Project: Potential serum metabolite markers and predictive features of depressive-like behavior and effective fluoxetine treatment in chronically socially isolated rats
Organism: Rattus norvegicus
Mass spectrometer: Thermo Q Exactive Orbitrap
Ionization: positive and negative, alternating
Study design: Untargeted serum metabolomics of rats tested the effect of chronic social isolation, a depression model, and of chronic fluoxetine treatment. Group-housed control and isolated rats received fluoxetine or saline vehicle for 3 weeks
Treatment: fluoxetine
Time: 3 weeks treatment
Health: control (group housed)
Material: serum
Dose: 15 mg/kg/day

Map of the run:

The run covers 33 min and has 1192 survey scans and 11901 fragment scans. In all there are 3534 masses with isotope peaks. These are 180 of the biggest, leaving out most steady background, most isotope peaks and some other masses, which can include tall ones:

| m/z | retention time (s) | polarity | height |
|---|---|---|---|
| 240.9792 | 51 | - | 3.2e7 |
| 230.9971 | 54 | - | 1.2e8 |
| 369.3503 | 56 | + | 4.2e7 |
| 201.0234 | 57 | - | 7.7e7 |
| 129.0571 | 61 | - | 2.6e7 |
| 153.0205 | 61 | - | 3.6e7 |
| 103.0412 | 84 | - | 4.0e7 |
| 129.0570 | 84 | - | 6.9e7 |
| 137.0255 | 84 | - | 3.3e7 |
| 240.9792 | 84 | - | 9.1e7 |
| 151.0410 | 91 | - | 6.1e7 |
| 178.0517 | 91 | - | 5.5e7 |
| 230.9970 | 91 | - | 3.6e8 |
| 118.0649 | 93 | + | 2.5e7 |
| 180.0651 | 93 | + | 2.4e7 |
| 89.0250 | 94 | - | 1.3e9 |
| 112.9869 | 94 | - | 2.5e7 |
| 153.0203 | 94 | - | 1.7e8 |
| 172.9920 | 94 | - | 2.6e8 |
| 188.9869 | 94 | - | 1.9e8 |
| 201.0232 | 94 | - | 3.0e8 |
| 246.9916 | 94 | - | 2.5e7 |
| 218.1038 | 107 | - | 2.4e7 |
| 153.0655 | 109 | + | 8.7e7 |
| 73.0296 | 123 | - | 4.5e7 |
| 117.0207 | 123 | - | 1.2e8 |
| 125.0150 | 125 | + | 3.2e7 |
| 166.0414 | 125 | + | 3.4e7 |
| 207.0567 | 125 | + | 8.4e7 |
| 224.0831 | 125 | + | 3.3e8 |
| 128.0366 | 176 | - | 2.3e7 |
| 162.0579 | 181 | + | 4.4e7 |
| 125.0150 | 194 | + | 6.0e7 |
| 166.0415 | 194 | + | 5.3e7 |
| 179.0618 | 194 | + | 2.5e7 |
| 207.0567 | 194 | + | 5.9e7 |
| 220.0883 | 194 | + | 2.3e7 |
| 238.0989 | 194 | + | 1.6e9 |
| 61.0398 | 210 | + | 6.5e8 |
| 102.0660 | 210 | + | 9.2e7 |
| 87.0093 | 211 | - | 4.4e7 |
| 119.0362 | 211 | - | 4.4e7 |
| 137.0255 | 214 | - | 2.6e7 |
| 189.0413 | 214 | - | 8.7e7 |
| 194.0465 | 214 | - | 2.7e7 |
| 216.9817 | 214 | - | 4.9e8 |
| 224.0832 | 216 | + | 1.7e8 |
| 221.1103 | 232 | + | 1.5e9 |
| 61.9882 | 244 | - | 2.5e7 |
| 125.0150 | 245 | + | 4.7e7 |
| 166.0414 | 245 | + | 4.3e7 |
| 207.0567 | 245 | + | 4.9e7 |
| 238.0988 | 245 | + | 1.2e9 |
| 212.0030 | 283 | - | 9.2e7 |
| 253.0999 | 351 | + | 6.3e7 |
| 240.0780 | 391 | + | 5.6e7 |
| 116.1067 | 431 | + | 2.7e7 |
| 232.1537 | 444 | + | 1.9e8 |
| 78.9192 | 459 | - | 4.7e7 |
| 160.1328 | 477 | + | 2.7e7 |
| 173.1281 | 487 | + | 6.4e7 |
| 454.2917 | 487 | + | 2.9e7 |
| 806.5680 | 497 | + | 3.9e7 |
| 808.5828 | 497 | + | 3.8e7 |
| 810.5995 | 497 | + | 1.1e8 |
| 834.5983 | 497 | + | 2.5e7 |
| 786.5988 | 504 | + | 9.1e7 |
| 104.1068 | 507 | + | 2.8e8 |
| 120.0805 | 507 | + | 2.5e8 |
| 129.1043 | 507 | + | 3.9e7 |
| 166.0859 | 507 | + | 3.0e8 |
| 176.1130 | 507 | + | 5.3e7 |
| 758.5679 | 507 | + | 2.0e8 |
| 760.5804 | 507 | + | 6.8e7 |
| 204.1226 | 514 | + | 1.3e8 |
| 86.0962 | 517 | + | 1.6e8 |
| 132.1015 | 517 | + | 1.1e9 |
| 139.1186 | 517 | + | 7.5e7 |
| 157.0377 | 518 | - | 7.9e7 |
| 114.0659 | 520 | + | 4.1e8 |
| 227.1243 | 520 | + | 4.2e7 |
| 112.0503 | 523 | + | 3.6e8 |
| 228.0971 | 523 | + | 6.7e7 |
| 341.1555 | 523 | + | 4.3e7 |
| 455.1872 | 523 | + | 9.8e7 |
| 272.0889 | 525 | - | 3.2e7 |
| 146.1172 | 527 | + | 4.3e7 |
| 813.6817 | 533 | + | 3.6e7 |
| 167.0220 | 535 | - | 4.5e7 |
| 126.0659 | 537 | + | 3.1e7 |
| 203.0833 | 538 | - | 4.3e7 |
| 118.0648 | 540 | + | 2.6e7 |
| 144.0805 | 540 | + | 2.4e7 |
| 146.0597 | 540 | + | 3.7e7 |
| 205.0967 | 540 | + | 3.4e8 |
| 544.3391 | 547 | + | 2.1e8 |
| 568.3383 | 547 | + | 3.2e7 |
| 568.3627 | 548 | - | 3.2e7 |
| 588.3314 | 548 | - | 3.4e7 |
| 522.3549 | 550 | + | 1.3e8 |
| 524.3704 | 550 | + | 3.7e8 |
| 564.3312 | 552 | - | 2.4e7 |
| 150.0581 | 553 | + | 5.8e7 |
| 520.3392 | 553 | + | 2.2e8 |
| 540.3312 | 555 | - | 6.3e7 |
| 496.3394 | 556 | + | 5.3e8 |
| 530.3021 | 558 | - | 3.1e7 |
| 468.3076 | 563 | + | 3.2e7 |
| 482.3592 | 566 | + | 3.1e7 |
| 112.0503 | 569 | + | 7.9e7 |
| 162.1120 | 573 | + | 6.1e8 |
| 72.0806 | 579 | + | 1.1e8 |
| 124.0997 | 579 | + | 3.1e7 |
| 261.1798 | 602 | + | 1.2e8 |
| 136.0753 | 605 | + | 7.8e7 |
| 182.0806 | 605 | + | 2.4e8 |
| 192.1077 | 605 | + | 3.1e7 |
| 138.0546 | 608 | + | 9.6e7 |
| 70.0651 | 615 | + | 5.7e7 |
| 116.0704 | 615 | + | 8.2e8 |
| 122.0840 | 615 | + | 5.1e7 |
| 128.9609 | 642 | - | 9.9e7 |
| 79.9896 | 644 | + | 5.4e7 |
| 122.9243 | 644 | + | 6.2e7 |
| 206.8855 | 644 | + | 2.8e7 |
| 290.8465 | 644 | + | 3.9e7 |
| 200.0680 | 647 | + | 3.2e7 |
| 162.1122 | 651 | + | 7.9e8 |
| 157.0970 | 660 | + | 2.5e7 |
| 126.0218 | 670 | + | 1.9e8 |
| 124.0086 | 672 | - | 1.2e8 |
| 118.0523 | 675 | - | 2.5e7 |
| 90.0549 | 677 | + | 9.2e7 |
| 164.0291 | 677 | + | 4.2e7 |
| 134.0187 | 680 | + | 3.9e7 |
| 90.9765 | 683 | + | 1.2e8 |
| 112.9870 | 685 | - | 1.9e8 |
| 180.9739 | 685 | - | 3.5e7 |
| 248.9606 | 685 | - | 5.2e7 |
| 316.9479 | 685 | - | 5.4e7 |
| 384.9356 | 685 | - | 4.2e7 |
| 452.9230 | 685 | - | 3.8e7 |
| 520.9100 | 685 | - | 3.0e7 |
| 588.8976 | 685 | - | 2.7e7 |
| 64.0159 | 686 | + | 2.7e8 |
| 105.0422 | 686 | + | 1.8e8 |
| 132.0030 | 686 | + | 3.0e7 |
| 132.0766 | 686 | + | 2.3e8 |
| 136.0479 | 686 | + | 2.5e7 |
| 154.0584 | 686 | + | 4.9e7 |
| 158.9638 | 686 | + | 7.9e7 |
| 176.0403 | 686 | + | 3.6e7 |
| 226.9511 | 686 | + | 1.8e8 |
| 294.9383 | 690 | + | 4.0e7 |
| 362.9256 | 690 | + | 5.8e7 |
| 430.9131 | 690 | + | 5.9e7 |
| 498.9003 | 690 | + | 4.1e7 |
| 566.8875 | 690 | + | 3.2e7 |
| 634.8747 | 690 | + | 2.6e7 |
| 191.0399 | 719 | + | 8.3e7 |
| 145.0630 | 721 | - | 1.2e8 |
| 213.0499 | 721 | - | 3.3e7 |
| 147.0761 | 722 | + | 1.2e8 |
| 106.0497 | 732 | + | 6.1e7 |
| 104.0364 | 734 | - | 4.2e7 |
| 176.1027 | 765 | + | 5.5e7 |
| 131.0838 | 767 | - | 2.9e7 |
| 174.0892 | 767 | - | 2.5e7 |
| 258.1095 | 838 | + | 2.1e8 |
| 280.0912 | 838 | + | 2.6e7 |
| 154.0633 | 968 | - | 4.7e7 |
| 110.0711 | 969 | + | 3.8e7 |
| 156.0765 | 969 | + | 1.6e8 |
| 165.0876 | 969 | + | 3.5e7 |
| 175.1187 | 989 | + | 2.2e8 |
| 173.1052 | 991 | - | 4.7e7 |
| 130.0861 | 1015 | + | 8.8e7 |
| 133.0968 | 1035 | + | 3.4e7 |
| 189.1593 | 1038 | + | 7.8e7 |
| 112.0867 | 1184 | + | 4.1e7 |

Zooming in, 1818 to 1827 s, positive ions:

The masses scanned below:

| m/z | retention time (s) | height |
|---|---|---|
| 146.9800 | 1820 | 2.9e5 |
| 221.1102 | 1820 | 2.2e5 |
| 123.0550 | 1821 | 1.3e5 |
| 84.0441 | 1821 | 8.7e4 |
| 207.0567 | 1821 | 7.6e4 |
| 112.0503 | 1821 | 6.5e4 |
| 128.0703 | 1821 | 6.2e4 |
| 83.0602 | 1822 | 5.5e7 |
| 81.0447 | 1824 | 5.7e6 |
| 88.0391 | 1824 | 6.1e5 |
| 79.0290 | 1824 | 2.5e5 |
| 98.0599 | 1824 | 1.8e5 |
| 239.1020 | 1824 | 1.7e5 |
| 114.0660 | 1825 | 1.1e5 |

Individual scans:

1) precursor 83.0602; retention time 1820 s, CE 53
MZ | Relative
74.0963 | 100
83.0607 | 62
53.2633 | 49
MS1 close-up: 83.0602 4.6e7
Ion formula C4H7N2+; adduct and structure open. This scan alone may not settle the call. Some main peaks are unassigned, so the spectrum may be mixed.

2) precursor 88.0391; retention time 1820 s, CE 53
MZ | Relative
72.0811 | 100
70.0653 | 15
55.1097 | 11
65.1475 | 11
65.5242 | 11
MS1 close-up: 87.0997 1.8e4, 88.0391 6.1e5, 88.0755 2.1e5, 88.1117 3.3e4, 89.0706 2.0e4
Tentative composition C3H6NO2+. Some main peaks are unassigned, so the spectrum may be mixed.

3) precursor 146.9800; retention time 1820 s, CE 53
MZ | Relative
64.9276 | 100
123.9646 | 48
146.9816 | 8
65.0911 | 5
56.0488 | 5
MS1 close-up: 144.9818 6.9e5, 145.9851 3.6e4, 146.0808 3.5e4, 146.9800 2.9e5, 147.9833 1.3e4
Reads as inorganic or metal-containing ion. Estimated probability 0.65.

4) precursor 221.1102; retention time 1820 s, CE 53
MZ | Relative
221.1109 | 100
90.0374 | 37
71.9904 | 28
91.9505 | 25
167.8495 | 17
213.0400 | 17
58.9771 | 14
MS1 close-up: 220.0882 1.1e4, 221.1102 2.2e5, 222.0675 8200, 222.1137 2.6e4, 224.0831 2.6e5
Ion formula C12H17N2S+; adduct and structure open. This scan alone may not settle the call.

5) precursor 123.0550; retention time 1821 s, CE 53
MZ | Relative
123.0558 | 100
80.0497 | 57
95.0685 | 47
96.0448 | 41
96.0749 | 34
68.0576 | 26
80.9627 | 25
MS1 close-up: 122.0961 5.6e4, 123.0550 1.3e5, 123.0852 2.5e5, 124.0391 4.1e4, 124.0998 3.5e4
Nicotinamide, NC(=O)c1cccnc1; C6H6N2O, [M+H]+. No standard was run. The spectrum may be mixed.

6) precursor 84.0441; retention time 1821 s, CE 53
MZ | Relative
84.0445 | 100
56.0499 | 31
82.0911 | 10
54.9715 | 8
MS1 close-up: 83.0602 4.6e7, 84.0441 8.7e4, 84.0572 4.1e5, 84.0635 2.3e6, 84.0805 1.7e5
C4H6NO+; most likely C4H5NO as [M+H]+. No structure assigned. Estimated probability 0.88. The spectrum may be mixed.
Peak assignments: 84.0445 precursor; 56.0499 C3H6N+ loss of CO

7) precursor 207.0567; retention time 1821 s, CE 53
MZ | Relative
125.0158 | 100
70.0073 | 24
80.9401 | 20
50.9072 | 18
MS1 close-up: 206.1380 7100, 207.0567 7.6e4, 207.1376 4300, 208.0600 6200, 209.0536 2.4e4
Tentative composition C12H12ClO+. This ion alone may not settle the call. Estimated probability 0.89.
Peak assignments: 125.0158 C7H6Cl+ loss of C5H6O

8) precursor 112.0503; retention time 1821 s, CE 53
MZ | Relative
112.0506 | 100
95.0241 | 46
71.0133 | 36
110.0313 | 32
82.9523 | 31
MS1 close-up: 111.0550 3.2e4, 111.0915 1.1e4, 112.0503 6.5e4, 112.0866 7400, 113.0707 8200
C4H6N3O+; most likely C4H5N3O as [M+H]+. No structure assigned.

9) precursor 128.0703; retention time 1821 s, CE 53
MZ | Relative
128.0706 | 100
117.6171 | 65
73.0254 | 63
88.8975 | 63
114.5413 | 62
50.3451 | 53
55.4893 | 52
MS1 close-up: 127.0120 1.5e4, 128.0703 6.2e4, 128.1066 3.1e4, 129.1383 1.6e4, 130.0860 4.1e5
Ion formula C6H10NO2+; adduct and structure open. This scan alone may not settle the call. Some main peaks are unassigned, so the spectrum may be mixed.

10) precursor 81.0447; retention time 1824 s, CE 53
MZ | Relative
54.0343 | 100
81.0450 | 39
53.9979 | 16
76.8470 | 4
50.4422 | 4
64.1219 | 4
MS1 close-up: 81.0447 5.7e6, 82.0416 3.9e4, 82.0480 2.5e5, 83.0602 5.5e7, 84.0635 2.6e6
C4H5N2+; most likely C4H4N2 as [M+H]+. No structure assigned. Estimated probability 0.88.
Ranked candidates for C4H4N2 [M+H]+: 0.29 Pyrimidine, c1cncnc1; 0.07 Pyridazine, c1ccnnc1; 0.07 Pyrazine, c1cnccn1; 0.57 not listed
Peak assignments: 81.0450 precursor; 54.0343 C3H4N+ loss of HCN

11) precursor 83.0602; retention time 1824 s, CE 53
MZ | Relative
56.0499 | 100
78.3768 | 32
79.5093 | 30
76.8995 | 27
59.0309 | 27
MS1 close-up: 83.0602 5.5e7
C4H7N2+; most likely C4H6N2 as [M+H]+. No structure assigned. Some main peaks are unassigned, so the spectrum may be mixed.

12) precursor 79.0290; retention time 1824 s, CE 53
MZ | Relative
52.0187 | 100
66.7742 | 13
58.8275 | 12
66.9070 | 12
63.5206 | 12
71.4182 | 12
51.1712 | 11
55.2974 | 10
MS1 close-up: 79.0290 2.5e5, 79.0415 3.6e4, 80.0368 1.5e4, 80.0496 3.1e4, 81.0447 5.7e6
Ion formula C4H3N2+; adduct and structure open. This scan alone may not settle the call. Estimated probability 0.92.
Ranked candidates for C4H2N2 [M+H]+: 0.10 fumaronitrile, N#CC=CC#N; 0.90 not listed
Peak assignments: 52.0187 C3H2N+ loss of HCN

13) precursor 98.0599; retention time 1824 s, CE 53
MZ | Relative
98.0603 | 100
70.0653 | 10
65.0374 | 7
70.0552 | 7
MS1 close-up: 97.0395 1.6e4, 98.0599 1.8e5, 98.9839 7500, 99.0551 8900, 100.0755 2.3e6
Ion formula C5H8NO+; adduct and structure open.

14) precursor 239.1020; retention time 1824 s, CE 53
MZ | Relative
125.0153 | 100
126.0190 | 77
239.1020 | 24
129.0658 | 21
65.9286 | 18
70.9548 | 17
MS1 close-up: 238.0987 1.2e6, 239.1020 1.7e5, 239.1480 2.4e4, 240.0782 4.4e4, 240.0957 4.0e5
Tentative composition C11H15N2O4+. Some main peaks are unassigned, so the spectrum may be mixed.

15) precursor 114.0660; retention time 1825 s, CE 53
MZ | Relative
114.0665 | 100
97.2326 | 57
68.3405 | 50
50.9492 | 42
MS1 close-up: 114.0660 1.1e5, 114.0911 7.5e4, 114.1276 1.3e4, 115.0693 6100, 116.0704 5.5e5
Tentative composition C4H8N3O+. This scan alone may not settle the call.

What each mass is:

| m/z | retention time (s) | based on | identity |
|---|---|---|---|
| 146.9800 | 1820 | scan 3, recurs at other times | probably an inorganic or metal-containing ion (perhaps background, or a peak's tail) |
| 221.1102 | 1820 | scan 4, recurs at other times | probably C12H17N2S+ (perhaps background, or a peak's tail) |
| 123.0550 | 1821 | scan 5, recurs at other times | likely Nicotinamide, C6H6N2O [M+H]+ (the spectrum may be mixed) (perhaps background, or a peak's tail) |
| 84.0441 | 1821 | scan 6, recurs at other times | probably C4H5NO [M+H]+ (the spectrum may be mixed) (perhaps background, or a peak's tail) |
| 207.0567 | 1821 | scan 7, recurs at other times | tentatively C12H12ClO+ (perhaps background, or a peak's tail) |
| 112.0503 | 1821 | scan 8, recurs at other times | probably C4H5N3O [M+H]+ (perhaps background, or a peak's tail) |
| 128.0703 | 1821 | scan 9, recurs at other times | probably C6H10NO2+ (the spectrum may be mixed) (perhaps background, or a peak's tail) |
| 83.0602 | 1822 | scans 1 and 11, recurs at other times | probably C4H6N2 [M+H]+ (the spectrum may be mixed) (perhaps background, or a peak's tail) |
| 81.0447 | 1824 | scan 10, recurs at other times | probably C4H4N2 [M+H]+ (perhaps background, or a peak's tail) |
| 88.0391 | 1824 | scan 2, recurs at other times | tentatively C3H6NO2+ (the spectrum may be mixed) (perhaps background, or a peak's tail) |
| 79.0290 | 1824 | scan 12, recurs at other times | probably C4H3N2+ (perhaps background, or a peak's tail) |
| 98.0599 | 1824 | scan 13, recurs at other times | probably C5H8NO+ (perhaps background, or a peak's tail) |
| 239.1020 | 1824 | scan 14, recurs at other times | tentatively C11H15N2O4+ (the spectrum may be mixed) (perhaps background, or a peak's tail) |
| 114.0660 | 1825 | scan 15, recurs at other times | tentatively C4H8N3O+ (perhaps background, or a peak's tail) |